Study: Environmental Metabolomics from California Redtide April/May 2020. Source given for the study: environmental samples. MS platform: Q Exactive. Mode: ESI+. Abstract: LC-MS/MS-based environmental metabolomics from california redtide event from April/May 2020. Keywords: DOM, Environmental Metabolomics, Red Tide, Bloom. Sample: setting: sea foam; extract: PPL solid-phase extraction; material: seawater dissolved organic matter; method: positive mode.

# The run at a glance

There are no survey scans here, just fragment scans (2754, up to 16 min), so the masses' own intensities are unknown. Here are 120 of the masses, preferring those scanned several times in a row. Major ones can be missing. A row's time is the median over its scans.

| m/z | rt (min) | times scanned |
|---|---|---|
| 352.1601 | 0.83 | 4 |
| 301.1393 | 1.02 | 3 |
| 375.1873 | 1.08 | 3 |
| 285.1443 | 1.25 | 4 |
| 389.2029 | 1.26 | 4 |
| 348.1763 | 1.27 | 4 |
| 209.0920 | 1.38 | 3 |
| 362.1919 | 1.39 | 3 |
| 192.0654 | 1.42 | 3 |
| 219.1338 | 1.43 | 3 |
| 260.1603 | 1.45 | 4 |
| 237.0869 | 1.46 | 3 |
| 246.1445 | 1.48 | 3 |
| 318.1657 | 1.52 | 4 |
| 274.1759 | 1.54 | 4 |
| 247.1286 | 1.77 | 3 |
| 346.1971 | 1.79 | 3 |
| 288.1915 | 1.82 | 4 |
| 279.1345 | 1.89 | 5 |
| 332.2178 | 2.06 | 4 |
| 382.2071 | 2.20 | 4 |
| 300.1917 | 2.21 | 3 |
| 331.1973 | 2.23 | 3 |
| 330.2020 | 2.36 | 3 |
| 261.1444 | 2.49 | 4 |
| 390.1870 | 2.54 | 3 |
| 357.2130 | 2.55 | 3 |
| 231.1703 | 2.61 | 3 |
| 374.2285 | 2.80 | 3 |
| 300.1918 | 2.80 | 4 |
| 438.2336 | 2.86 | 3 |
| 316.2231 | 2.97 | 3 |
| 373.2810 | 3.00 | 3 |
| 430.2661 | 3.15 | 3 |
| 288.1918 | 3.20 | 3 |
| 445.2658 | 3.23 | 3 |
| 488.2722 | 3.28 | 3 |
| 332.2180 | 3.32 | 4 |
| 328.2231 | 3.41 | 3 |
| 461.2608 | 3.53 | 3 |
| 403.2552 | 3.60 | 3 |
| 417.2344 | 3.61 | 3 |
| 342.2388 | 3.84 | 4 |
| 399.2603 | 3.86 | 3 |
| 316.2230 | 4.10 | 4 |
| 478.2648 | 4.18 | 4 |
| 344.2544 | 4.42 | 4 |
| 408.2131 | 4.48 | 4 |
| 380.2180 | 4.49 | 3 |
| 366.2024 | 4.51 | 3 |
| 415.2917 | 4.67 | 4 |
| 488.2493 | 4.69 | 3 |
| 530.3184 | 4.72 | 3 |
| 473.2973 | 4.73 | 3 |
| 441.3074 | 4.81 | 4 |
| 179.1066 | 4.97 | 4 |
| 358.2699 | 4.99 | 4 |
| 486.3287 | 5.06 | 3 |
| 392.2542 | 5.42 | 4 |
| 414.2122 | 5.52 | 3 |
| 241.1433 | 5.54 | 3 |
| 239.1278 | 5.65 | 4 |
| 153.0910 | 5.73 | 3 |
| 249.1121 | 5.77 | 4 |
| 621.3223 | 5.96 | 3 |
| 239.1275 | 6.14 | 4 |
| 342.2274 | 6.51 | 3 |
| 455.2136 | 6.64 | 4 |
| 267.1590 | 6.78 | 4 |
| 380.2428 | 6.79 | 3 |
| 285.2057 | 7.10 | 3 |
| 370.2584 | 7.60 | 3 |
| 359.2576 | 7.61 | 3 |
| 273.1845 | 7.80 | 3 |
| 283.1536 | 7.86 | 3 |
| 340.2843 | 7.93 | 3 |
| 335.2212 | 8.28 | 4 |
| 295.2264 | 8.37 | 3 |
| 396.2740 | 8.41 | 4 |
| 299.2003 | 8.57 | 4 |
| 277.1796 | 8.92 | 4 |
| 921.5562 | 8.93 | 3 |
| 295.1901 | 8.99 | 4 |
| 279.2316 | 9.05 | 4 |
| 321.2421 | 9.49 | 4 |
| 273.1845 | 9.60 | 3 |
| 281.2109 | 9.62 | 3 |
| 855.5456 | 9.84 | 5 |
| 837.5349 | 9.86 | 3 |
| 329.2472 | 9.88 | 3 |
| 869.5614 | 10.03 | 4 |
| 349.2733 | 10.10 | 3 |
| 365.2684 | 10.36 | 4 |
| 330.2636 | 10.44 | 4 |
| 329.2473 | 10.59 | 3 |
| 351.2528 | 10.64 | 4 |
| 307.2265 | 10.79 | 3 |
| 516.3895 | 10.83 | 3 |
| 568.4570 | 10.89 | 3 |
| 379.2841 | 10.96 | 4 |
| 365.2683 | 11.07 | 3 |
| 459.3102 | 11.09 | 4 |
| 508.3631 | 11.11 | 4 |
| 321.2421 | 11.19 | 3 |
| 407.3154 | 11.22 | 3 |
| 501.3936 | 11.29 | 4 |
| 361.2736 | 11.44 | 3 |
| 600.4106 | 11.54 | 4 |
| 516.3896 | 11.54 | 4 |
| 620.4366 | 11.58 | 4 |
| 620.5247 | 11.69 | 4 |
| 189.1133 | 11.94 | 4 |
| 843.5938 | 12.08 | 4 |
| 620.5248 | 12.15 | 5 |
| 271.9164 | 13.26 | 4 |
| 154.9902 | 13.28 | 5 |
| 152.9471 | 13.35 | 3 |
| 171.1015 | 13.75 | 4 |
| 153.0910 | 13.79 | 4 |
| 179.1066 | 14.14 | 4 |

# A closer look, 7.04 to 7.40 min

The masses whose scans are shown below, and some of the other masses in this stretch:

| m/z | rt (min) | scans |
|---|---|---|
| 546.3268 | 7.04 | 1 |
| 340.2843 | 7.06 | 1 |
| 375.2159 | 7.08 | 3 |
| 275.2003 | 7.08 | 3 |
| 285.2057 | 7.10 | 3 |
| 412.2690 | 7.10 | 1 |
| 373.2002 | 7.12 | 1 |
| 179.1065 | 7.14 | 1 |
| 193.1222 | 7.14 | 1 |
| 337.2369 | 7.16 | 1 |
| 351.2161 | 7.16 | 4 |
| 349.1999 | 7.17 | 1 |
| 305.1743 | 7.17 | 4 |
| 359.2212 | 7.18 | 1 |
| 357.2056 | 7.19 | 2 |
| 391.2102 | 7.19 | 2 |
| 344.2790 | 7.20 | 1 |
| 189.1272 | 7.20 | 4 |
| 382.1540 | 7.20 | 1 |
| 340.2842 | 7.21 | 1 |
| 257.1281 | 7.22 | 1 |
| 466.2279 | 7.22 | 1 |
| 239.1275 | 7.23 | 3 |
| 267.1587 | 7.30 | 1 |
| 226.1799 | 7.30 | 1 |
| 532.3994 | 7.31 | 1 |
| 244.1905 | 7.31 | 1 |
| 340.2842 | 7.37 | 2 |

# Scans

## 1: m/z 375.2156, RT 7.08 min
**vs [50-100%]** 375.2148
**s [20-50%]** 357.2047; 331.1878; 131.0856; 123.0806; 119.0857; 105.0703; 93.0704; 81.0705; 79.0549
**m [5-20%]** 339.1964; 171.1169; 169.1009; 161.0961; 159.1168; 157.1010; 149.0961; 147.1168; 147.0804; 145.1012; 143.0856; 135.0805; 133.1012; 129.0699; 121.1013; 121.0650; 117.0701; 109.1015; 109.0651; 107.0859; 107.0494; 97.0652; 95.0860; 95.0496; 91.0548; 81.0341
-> Precursor loses H2O to 357.2047, 2 H2O to 339.1964. Fragments with one fitting formula: 171.1169 C13H15+, 169.1009 C13H13+, 159.1168 C12H15+, 157.1010 C12H13+, 149.0961 C10H13O+, 147.1168 C11H15+, 143.0856 C11H11+, 135.0805 C9H11O+, 129.0699 C10H9+, 121.0650 C8H9O+, 119.0857 C9H11+, 117.0701 C9H9+, 109.1015 C8H13+, 109.0651 C7H9O+, 107.0859 C8H11+, 107.0494 C7H7O+, 105.0703 C8H9+, 97.0652 C6H9O+, 95.0860 C7H11+, 95.0496 C6H7O+, 93.0704 C7H9+, 91.0548 C7H7+, 81.0705 C6H9+. Possible markers: 91.0548 (benzyl or tropylium). Formula: undetermined. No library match.

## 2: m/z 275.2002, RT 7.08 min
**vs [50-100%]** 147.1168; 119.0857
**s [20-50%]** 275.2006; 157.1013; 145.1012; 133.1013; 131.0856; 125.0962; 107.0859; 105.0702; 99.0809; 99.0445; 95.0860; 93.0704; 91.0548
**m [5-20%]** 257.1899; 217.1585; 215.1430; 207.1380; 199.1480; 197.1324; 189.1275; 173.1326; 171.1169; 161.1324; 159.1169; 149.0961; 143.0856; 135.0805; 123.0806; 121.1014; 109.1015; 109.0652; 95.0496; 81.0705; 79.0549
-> Composition C18H27O2+; not identified further. Estimated probability 1.00. Likely class: Fatty Acyls.
Peak formulas, by exact mass:
- 79.0549 C6H7+
- 81.0705 C6H9+
- 91.0548 C7H7+
- 93.0704 C7H9+
- 95.0496 C6H7O+
- 95.0860 C7H11+
- 99.0445 C5H7O2+
- 99.0809 C6H11O+
- 105.0702 C8H9+
- 107.0859 C8H11+
- 109.0652 C7H9O+
- 109.1015 C8H13+
- 119.0857 C9H11+
- 125.0962 C8H13O+
- 135.0805 C9H11O+
- 143.0856 C11H11+
- 147.1168 C11H15+
- 149.0961 C10H13O+
- 157.1013 C12H13+
- 159.1169 C12H15+
- 161.1324 C12H17+
- 171.1169 C13H15+
- 173.1326 C13H17+
- 189.1275 C13H17O+ loss of C5H10O
- 197.1324 C15H17+
- 199.1480 C15H19+ loss of C3H8O2
- 207.1380 C13H19O2+ loss of C5H8
- 215.1430 C15H19O+ loss of C3H8O
- 217.1585 C15H21O+ loss of C3H6O
- 257.1899 C18H25O+ loss of H2O
- 275.2006 precursor

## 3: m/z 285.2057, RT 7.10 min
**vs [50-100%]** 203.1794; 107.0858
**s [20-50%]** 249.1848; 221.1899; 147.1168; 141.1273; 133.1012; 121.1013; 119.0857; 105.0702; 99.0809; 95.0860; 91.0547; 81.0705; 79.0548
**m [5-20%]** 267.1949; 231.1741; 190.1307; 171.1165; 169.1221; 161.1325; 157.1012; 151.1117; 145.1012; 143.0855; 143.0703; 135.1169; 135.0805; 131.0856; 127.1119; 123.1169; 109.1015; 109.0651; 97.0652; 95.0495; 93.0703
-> Likely formula C16H28O4 ([M+H]+, ion C16H29O4+). Estimated probability 0.80.
Peak formulas, by exact mass:
- 79.0548 C6H7+
- 81.0705 C6H9+
- 91.0547 C7H7+
- 93.0703 C7H9+
- 95.0495 C6H7O+
- 95.0860 C7H11+
- 97.0652 C6H9O+
- 99.0809 C6H11O+
- 105.0702 C8H9+
- 107.0858 C8H11+
- 109.0651 C7H9O+
- 109.1015 C8H13+
- 119.0857 C9H11+
- 123.1169 C9H15+
- 127.1119 C8H15O+
- 135.0805 C9H11O+
- 135.1169 C10H15+
- 141.1273 C9H17O+
- 143.0703 C7H11O3+
- 143.0855 C11H11+
- 147.1168 C11H15+
- 151.1117 C10H15O+
- 169.1221 C10H17O2+
- 171.1165 C13H15+
- 203.1794 C15H23+
- 221.1899 C15H25O+ loss of CH2O2 + H2O
- 231.1741 C16H23O+ loss of 3 H2O
- 249.1848 C16H25O2+ loss of 2 H2O
- 267.1949 C16H27O3+ loss of H2O

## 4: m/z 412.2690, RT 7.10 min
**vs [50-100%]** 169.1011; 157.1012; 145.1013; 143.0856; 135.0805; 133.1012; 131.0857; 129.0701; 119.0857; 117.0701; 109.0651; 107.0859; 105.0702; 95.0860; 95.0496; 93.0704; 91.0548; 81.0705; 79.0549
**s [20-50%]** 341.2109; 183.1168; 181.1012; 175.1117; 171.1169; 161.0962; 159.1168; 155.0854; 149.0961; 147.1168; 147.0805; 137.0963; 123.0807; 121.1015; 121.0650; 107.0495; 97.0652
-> Likely formula C22H34O6 ([M+NH4]+, ion C22H38NO6+). Estimated probability 0.97.
Peak formulas, by exact mass:
- 79.0549 C6H7+
- 81.0705 C6H9+
- 91.0548 C7H7+
- 93.0704 C7H9+
- 95.0496 C6H7O+
- 95.0860 C7H11+
- 97.0652 C6H9O+
- 105.0702 C8H9+
- 107.0495 C7H7O+
- 107.0859 C8H11+
- 109.0651 C7H9O+
- 117.0701 C9H9+
- 119.0857 C9H11+
- 121.0650 C8H9O+
- 129.0701 C10H9+
- 135.0805 C9H11O+
- 137.0963 C9H13O+
- 143.0856 C11H11+
- 147.0805 C10H11O+
- 147.1168 C11H15+
- 149.0961 C10H13O+
- 155.0854 C12H11+
- 157.1012 C12H13+
- 159.1168 C12H15+
- 161.0962 C11H13O+
- 169.1011 C13H13+
- 171.1169 C13H15+
- 175.1117 C12H15O+
- 181.1012 C14H13+
- 183.1168 C14H15+
- 341.2109 C22H29O3+

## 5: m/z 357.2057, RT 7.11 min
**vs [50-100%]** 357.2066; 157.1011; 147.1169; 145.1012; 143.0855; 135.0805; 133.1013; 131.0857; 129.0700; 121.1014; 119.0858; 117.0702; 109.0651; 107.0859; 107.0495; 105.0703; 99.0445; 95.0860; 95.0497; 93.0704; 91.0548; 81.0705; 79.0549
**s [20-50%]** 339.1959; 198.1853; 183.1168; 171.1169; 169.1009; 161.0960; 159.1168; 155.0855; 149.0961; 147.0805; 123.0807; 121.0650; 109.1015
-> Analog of Etonogestrel (C#CC1(O)CCC2C3CC=C4CC(=O)CCC4C3C(=C)CC21CC); mass difference +31.9898, +O2. Likely C22H28O4, observed as [M+H]+. Most simply two more oxygens, position undetermined. The formula is firmer than the structure.
Peak formulas, by exact mass:
- 79.0549 C6H7+
- 81.0705 C6H9+
- 91.0548 C7H7+
- 93.0704 C7H9+
- 95.0860 C7H11+
- 99.0445 C5H7O2+
- 105.0703 C8H9+
- 107.0495 C7H7O+
- 107.0859 C8H11+
- 109.0651 C7H9O+
- 117.0702 C9H9+
- 119.0858 C9H11+
- 121.0650 C8H9O+
- 129.0700 C10H9+
- 135.0805 C9H11O+
- 143.0855 C11H11+
- 147.0805 C10H11O+
- 147.1169 C11H15+
- 149.0961 C10H13O+
- 155.0855 C12H11+
- 157.1011 C12H13+
- 159.1168 C12H15+
- 169.1009 C13H13+
- 171.1169 C13H15+
- 183.1168 C14H15+
- 339.1959 C22H27O3+ loss of H2O
- 357.2066 precursor

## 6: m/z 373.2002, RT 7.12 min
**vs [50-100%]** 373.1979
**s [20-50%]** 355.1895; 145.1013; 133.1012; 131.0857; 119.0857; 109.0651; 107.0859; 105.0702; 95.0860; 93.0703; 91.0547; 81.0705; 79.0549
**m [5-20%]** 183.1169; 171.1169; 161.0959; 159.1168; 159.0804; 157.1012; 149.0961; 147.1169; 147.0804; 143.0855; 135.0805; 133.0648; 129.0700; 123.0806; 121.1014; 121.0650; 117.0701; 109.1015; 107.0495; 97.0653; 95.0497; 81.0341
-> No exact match. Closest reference: Canrenoic acid, CC12CCC(=O)C=C1C=CC1C2CCC2(C)C1CCC2(O)CCC(=O)O ([M+H]+ 359.2217), shifted by +13.9793 (+O -H2). Likely C22H28O5, observed as [M+H]+. Suggests CH2 oxidized to a carbonyl. The formula is firmer than the structure.
Peak formulas, by exact mass:
- 79.0549 C6H7+
- 81.0341 C5H5O+
- 81.0705 C6H9+
- 91.0547 C7H7+
- 93.0703 C7H9+
- 95.0497 C6H7O+
- 95.0860 C7H11+
- 97.0653 C6H9O+
- 105.0702 C8H9+
- 107.0495 C7H7O+
- 107.0859 C8H11+
- 109.0651 C7H9O+
- 117.0701 C9H9+
- 119.0857 C9H11+
- 121.0650 C8H9O+
- 129.0700 C10H9+
- 133.0648 C9H9O+
- 135.0805 C9H11O+
- 143.0855 C11H11+
- 147.0804 C10H11O+
- 149.0961 C10H13O+
- 157.1012 C12H13+
- 159.0804 C11H11O+
- 159.1168 C12H15+
- 161.0959 C11H13O+
- 171.1169 C13H15+
- 183.1169 C14H15+
- 373.1979 precursor

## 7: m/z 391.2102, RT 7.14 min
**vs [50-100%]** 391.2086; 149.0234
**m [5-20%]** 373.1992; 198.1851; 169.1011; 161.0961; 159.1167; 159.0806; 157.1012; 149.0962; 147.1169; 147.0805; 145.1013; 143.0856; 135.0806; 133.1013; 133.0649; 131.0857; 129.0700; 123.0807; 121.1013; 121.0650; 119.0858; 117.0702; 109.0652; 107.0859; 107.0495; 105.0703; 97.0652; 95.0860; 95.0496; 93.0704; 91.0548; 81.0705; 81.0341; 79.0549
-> Candidate ion formulas, none certain: C22H31O6+ 0.65. Assuming C22H31O6+: assigned ions: 169.1011 C13H13+, 161.0961 C11H13O+, 159.1167 C12H15+, 159.0806 C11H11O+, 157.1012 C12H13+, 149.0962 C10H13O+, 149.0234 C8H5O3+, 147.1169 C11H15+, 147.0805 C10H11O+, 143.0856 C11H11+, 135.0806 C9H11O+, 133.0649 C9H9O+, 129.0700 C10H9+, 121.0650 C8H9O+, 119.0858 C9H11+, 117.0702 C9H9+, 109.0652 C7H9O+, 107.0859 C8H11+, 107.0495 C7H7O+, 105.0703 C8H9+, 97.0652 C6H9O+, 95.0860 C7H11+, 95.0496 C6H7O+, 93.0704 C7H9+, 91.0548 C7H7+, 81.0705 C6H9+, 81.0341 C5H5O+, 79.0549 C6H7+. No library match.

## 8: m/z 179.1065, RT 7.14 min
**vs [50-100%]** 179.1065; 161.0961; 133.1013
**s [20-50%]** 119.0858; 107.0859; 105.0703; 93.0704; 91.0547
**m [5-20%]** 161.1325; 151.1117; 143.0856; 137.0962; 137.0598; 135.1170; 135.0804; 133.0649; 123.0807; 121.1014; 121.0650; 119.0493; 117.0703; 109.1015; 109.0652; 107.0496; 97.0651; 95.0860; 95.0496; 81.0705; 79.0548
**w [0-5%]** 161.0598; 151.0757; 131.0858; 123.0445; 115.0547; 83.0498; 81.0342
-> Composition C11H15O2+; not identified further. May be an in-source fragment. Estimated probability 1.00.
Peak formulas, by exact mass:
- 79.0548 C6H7+
- 81.0342 C5H5O+ loss of C6H10O
- 81.0705 C6H9+ loss of C5H6O2
- 83.0498 C5H7O+ loss of C6H8O
- 91.0547 C7H7+ loss of C4H8O2
- 93.0704 C7H9+ loss of C4H6O2
- 95.0496 C6H7O+ loss of C5H8O
- 95.0860 C7H11+ loss of C4H4O2
- 97.0651 C6H9O+ loss of C5H6O
- 105.0703 C8H9+ loss of C3H6O2
- 107.0496 C7H7O+ loss of C4H8O
- 107.0859 C8H11+ loss of C3H4O2
- 109.0652 C7H9O+ loss of C4H6O
- 109.1015 C8H13+ loss of C3H2O2
- 117.0703 C9H9+ loss of C2H6O2
- 119.0493 C8H7O+ loss of C3H8O
- 119.0858 C9H11+ loss of C2H4O2
- 121.0650 C8H9O+ loss of C3H6O
- 133.0649 C9H9O+ loss of C2H6O
- 135.0804 C9H11O+ loss of C2H4O
- 135.1170 C10H15+ loss of CO2
- 137.0598 C8H9O2+ loss of C3H6
- 137.0962 C9H13O+ loss of C2H2O
- 143.0856 C11H11+ loss of 2 H2O
- 151.0757 C9H11O2+ loss of C2H4
- 151.1117 C10H15O+ loss of CO
- 161.0961 C11H13O+ loss of H2O
- 179.1065 precursor

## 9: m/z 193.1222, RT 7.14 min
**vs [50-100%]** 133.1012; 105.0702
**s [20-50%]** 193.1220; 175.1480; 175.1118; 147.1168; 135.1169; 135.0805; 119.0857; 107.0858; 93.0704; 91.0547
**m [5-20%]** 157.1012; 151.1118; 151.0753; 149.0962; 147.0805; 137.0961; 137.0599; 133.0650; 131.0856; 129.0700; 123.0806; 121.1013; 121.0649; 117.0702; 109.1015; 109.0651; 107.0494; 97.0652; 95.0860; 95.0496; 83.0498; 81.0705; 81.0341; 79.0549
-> Likely Jasmonic acid, CCC=CCC1C(=O)CCC1CC(=O)O or a close isomer (C12H18O3, [M+H-H2O]+). Estimated probability 0.78.
Peak formulas, by exact mass:
- 79.0549 C6H7+
- 81.0341 C5H5O+
- 81.0705 C6H9+
- 83.0498 C5H7O+
- 91.0547 C7H7+
- 93.0704 C7H9+
- 95.0496 C6H7O+ loss of C6H10O
- 95.0860 C7H11+ loss of C5H6O2
- 97.0652 C6H9O+ loss of C6H8O
- 105.0702 C8H9+ loss of C4H8O2
- 107.0494 C7H7O+ loss of C5H10O
- 107.0858 C8H11+ loss of C4H6O2
- 109.0651 C7H9O+ loss of C5H8O
- 109.1015 C8H13+ loss of C4H4O2
- 117.0702 C9H9+ loss of C3H8O2
- 119.0857 C9H11+ loss of C3H6O2
- 121.0649 C8H9O+ loss of C4H8O
- 129.0700 C10H9+
- 133.0650 C9H9O+ loss of C3H8O
- 135.0805 C9H11O+ loss of C3H6O
- 135.1169 C10H15+ loss of C2H2O2
- 137.0599 C8H9O2+ loss of C4H8
- 137.0961 C9H13O+ loss of C3H4O
- 147.0805 C10H11O+ loss of C2H6O
- 147.1168 C11H15+ loss of CH2O2
- 149.0962 C10H13O+ loss of C2H4O
- 151.0753 C9H11O2+ loss of C3H6
- 151.1118 C10H15O+ loss of C2H2O
- 157.1012 C12H13+ loss of 2 H2O
- 175.1118 C12H15O+ loss of H2O
- 193.1220 precursor
Ranked candidates for C12H18O3 [M+H-H2O]+:
- Jasmonic acid, CCC=CCC1C(=O)CCC1CC(=O)O: 22%
- none of these: 78%

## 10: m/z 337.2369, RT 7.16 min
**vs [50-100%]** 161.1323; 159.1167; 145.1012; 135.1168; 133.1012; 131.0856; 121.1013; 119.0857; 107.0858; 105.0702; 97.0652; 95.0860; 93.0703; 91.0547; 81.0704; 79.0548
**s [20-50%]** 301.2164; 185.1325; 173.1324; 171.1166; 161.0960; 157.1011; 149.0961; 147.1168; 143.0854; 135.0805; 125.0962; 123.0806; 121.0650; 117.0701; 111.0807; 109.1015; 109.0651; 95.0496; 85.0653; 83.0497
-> Composition C20H33O4+; not identified further. Estimated probability 1.00.
Peak formulas, by exact mass:
- 79.0548 C6H7+
- 81.0704 C6H9+
- 83.0497 C5H7O+
- 85.0653 C5H9O+
- 91.0547 C7H7+
- 93.0703 C7H9+
- 95.0496 C6H7O+
- 95.0860 C7H11+
- 97.0652 C6H9O+
- 105.0702 C8H9+
- 107.0858 C8H11+
- 109.0651 C7H9O+
- 109.1015 C8H13+
- 111.0807 C7H11O+
- 117.0701 C9H9+
- 119.0857 C9H11+
- 121.0650 C8H9O+
- 125.0962 C8H13O+
- 135.0805 C9H11O+
- 135.1168 C10H15+
- 143.0854 C11H11+
- 147.1168 C11H15+
- 149.0961 C10H13O+
- 157.1011 C12H13+
- 159.1167 C12H15+
- 161.0960 C11H13O+
- 161.1323 C12H17+
- 171.1166 C13H15+
- 173.1324 C13H17+
- 185.1325 C14H17+
- 301.2164 C20H29O2+ loss of 2 H2O

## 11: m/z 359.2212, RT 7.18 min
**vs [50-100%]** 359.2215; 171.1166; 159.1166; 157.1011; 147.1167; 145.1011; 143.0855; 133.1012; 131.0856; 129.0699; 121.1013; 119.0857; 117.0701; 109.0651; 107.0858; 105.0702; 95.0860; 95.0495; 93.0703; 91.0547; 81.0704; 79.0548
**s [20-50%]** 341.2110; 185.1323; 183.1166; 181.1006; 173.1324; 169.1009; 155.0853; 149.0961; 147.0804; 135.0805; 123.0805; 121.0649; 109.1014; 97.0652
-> Likely formula C22H30O4 ([M+H]+, ion C22H31O4+). Estimated probability 0.94.
Peak formulas, by exact mass:
- 79.0548 C6H7+
- 81.0704 C6H9+
- 91.0547 C7H7+
- 93.0703 C7H9+
- 95.0495 C6H7O+
- 95.0860 C7H11+
- 97.0652 C6H9O+
- 105.0702 C8H9+
- 107.0858 C8H11+
- 109.0651 C7H9O+
- 109.1014 C8H13+
- 117.0701 C9H9+
- 119.0857 C9H11+
- 121.0649 C8H9O+
- 129.0699 C10H9+
- 135.0805 C9H11O+
- 143.0855 C11H11+
- 147.0804 C10H11O+
- 147.1167 C11H15+
- 149.0961 C10H13O+
- 155.0853 C12H11+
- 157.1011 C12H13+
- 159.1166 C12H15+
- 169.1009 C13H13+
- 171.1166 C13H15+
- 173.1324 C13H17+
- 181.1006 C14H13+
- 183.1166 C14H15+
- 185.1323 C14H17+
- 341.2110 C22H29O3+ loss of H2O
- 359.2215 precursor
Ranked candidates for C22H30O4 [M+H]+:
- Canrenoic acid, CC12CCC(=O)C=C1C=CC1C2CCC2(C)C1CCC2(O)CCC(=O)O: 24%
- 13-epi-13-J4-NeuroP, CCC1C(=O)C=CC1C=CC(O)CC=CCC=CCC=CCCC(=O)O: 4%
- none of these: 72%

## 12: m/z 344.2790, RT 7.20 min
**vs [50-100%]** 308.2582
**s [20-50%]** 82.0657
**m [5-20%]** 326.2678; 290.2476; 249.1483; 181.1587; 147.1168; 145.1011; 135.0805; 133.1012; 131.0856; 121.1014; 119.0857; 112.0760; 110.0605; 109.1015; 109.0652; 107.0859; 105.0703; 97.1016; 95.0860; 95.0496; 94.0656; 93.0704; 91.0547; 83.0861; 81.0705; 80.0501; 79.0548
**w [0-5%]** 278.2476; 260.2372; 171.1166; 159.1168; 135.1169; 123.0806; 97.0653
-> Composition C19H38NO4+; not identified further. Estimated probability 0.99.
Peak formulas, by exact mass:
- 79.0548 C6H7+
- 80.0501 C5H6N+
- 81.0705 C6H9+
- 82.0657 C5H8N+
- 83.0861 C6H11+
- 91.0547 C7H7+
- 93.0704 C7H9+
- 94.0656 C6H8N+
- 95.0496 C6H7O+
- 95.0860 C7H11+
- 97.0653 C6H9O+
- 97.1016 C7H13+
- 105.0703 C8H9+
- 107.0859 C8H11+
- 109.0652 C7H9O+
- 109.1015 C8H13+
- 110.0605 C6H8NO+
- 112.0760 C6H10NO+
- 119.0857 C9H11+
- 135.0805 C9H11O+
- 135.1169 C10H15+
- 147.1168 C11H15+
- 181.1587 C12H21O+
- 260.2372 C18H30N+
- 278.2476 C18H32NO+
- 290.2476 C19H32NO+ loss of 3 H2O
- 308.2582 C19H34NO2+ loss of 2 H2O

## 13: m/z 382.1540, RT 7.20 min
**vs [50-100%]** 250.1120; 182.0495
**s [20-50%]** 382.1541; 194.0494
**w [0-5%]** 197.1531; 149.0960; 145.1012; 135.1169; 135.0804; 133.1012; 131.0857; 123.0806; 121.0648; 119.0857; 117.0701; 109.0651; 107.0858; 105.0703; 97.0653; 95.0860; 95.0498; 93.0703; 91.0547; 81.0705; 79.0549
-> [M+H]+ of C16H23N5O4S, probably CSc1nc(NCC=C(C)C)c2ncn(C3OC(CO)C(O)C3O)c2n1. Estimated probability 0.72. Likely class: Purine nucleosides.
Peak formulas, by exact mass:
- 182.0495 C6H8N5S+
- 194.0494 C7H8N5S+
- 197.1531 C12H21O2+
- 250.1120 C11H16N5S+
- 382.1541 precursor
Ranked candidates for C16H23N5O4S [M+H]+:
- CSc1nc(NCC=C(C)C)c2ncn(C3OC(CO)C(O)C3O)c2n1: 72%
- none of these: 28%

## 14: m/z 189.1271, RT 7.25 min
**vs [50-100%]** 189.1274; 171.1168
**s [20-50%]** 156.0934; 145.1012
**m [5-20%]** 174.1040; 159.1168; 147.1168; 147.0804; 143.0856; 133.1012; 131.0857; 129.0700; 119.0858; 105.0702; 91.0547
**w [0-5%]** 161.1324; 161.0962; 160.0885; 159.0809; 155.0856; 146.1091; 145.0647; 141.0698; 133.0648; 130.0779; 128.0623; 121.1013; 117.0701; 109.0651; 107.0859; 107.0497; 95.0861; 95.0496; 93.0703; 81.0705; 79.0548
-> Composition C13H17O+; not identified further. Estimated probability 1.00.
Peak formulas, by exact mass:
- 79.0548 C6H7+
- 81.0705 C6H9+
- 91.0547 C7H7+ loss of C6H10O
- 93.0703 C7H9+ loss of C6H8O
- 95.0861 C7H11+ loss of C6H6O
- 105.0702 C8H9+ loss of C5H8O
- 107.0859 C8H11+ loss of C5H6O
- 117.0701 C9H9+ loss of C4H8O
- 119.0858 C9H11+ loss of C4H6O
- 129.0700 C10H9+ loss of C3H8O
- 133.0648 C9H9O+ loss of C4H8
- 143.0856 C11H11+ loss of C2H6O
- 147.0804 C10H11O+ loss of C3H6
- 147.1168 C11H15+ loss of C2H2O
- 156.0934 C12H12+•
- 159.1168 C12H15+ loss of CH2O
- 161.0962 C11H13O+ loss of C2H4
- 161.1324 C12H17+ loss of CO
- 171.1168 C13H15+ loss of H2O
- 189.1274 precursor

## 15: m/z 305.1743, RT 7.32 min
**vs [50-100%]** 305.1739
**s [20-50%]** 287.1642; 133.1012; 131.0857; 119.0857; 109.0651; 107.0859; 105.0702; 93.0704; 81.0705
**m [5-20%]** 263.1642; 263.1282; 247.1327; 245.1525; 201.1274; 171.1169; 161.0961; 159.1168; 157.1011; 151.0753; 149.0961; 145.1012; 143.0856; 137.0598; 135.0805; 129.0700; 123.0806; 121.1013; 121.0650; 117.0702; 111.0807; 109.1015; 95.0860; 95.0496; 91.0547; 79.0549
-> Composition C18H25O4+; not identified further. Estimated probability 1.00.
Peak formulas, by exact mass:
- 79.0549 C6H7+
- 81.0705 C6H9+
- 91.0547 C7H7+
- 93.0704 C7H9+
- 95.0496 C6H7O+
- 95.0860 C7H11+
- 105.0702 C8H9+
- 107.0859 C8H11+
- 109.0651 C7H9O+
- 109.1015 C8H13+
- 111.0807 C7H11O+
- 117.0702 C9H9+
- 119.0857 C9H11+
- 121.0650 C8H9O+
- 129.0700 C10H9+
- 135.0805 C9H11O+
- 137.0598 C8H9O2+
- 143.0856 C11H11+
- 149.0961 C10H13O+
- 151.0753 C9H11O2+
- 157.1011 C12H13+
- 159.1168 C12H15+
- 161.0961 C11H13O+
- 171.1169 C13H15+
- 201.1274 C14H17O+
- 247.1327 C15H19O3+ loss of C3H6O
- 263.1282 C15H19O4+ loss of C3H6
- 263.1642 C16H23O3+ loss of C2H2O
- 287.1642 C18H23O3+ loss of H2O
- 305.1739 precursor

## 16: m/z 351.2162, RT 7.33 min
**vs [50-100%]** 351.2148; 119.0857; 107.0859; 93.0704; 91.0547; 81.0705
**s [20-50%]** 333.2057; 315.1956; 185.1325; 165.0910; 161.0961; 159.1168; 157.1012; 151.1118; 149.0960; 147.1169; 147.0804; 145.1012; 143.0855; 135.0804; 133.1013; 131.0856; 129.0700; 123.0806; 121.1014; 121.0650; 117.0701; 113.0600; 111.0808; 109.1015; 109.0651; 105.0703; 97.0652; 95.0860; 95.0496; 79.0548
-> Level 3: C20H30O5 | [M+H]+ | CC1C2=CC(=O)OC2(O)CC2C1C(O)CC1C(C)(CO)CCCC21C or isomer Alternative with the same formula: 4-acetyloxy-8-(3-oxo-2-pent-2-enylcyclopenten-1-yl)octanoic acid (CCC=CCC1=C(CCCCC(CCC(=O)O)OC(C)=O)CCC1=O).
Peak formulas, by exact mass:
- 79.0548 C6H7+
- 81.0705 C6H9+
- 91.0547 C7H7+
- 93.0704 C7H9+
- 95.0496 C6H7O+
- 95.0860 C7H11+
- 97.0652 C6H9O+
- 105.0703 C8H9+
- 107.0859 C8H11+
- 109.0651 C7H9O+
- 109.1015 C8H13+
- 117.0701 C9H9+
- 119.0857 C9H11+
- 121.0650 C8H9O+
- 129.0700 C10H9+
- 135.0804 C9H11O+
- 143.0855 C11H11+
- 147.0804 C10H11O+
- 147.1169 C11H15+
- 149.0960 C10H13O+
- 157.1012 C12H13+
- 159.1168 C12H15+
- 161.0961 C11H13O+
- 351.2148 precursor

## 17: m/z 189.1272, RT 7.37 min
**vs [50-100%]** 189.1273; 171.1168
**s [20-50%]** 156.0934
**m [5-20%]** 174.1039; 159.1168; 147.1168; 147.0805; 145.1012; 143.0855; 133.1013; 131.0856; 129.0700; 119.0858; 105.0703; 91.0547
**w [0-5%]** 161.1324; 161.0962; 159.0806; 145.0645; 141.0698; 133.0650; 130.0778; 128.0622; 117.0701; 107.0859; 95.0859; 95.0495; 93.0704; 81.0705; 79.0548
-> Composition C13H17O+; not identified further. Estimated probability 1.00.
Peak formulas, by exact mass:
- 79.0548 C6H7+
- 81.0705 C6H9+
- 91.0547 C7H7+ loss of C6H10O
- 93.0704 C7H9+ loss of C6H8O
- 105.0703 C8H9+ loss of C5H8O
- 107.0859 C8H11+ loss of C5H6O
- 117.0701 C9H9+ loss of C4H8O
- 119.0858 C9H11+ loss of C4H6O
- 129.0700 C10H9+ loss of C3H8O
- 133.0650 C9H9O+ loss of C4H8
- 143.0855 C11H11+ loss of C2H6O
- 147.0805 C10H11O+ loss of C3H6
- 147.1168 C11H15+ loss of C2H2O
- 156.0934 C12H12+•
- 159.1168 C12H15+ loss of CH2O
- 161.0962 C11H13O+ loss of C2H4
- 161.1324 C12H17+ loss of CO
- 171.1168 C13H15+ loss of H2O
- 189.1273 precursor

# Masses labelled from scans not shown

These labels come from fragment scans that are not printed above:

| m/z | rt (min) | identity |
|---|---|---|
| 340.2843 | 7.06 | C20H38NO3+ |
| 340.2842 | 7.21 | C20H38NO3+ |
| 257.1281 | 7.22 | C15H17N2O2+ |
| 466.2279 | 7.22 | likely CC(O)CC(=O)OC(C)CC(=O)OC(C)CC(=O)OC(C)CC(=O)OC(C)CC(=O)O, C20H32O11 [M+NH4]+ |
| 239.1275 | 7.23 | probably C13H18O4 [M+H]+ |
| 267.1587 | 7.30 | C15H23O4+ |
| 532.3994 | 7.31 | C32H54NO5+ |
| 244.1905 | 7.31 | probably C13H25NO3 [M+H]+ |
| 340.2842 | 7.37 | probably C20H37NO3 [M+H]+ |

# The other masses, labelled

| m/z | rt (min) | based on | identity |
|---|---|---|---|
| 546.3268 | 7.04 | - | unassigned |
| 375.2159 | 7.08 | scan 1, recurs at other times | unassigned (perhaps background, or a peak's tail) |
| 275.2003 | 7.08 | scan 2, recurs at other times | C18H27O2+ (perhaps background, or a peak's tail) |
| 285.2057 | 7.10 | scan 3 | probably C16H28O4 [M+H]+ |
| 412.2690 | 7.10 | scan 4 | probably C22H34O6 [M+NH4]+ |
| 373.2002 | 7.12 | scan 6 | probably C22H28O5 [M+H]+ |
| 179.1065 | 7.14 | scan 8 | C11H15O2+ |
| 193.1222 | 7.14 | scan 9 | likely Jasmonic acid or an isomer, C12H18O3 [M+H-H2O]+ |
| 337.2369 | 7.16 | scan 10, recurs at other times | C20H33O4+ (perhaps background, or a peak's tail) |
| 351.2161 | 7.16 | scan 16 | tentatively CC1C2=CC(=O)OC2(O)CC2C1C(O)CC1C(C)(CO)CCCC21C or an isomer, C20H30O5 [M+H]+ |
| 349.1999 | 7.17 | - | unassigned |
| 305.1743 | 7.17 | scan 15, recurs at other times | C18H25O4+ (perhaps background, or a peak's tail) |
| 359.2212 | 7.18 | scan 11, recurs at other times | probably C22H30O4 [M+H]+ (perhaps background, or a peak's tail) |
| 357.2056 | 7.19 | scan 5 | probably C22H28O4 [M+H]+ |
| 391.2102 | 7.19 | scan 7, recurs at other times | unassigned (perhaps background, or a peak's tail) |
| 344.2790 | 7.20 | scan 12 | C19H38NO4+ |
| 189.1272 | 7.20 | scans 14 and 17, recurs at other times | C13H17O+ (perhaps background, or a peak's tail) |
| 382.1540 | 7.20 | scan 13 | likely CSc1nc(NCC=C(C)C)c2ncn(C3OC(CO)C(O)C3O)c2n1, C16H23N5O4S [M+H]+ |
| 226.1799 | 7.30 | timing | probably [M+H-H2O]+ of the molecule that gives 244.1905 (C13H25NO3) |

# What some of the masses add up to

- At 7.31 min, 2 masses probably come from one molecule, C13H25NO3: 244.1905 [M+H]+ and 226.1799 [M+H-H2O]+.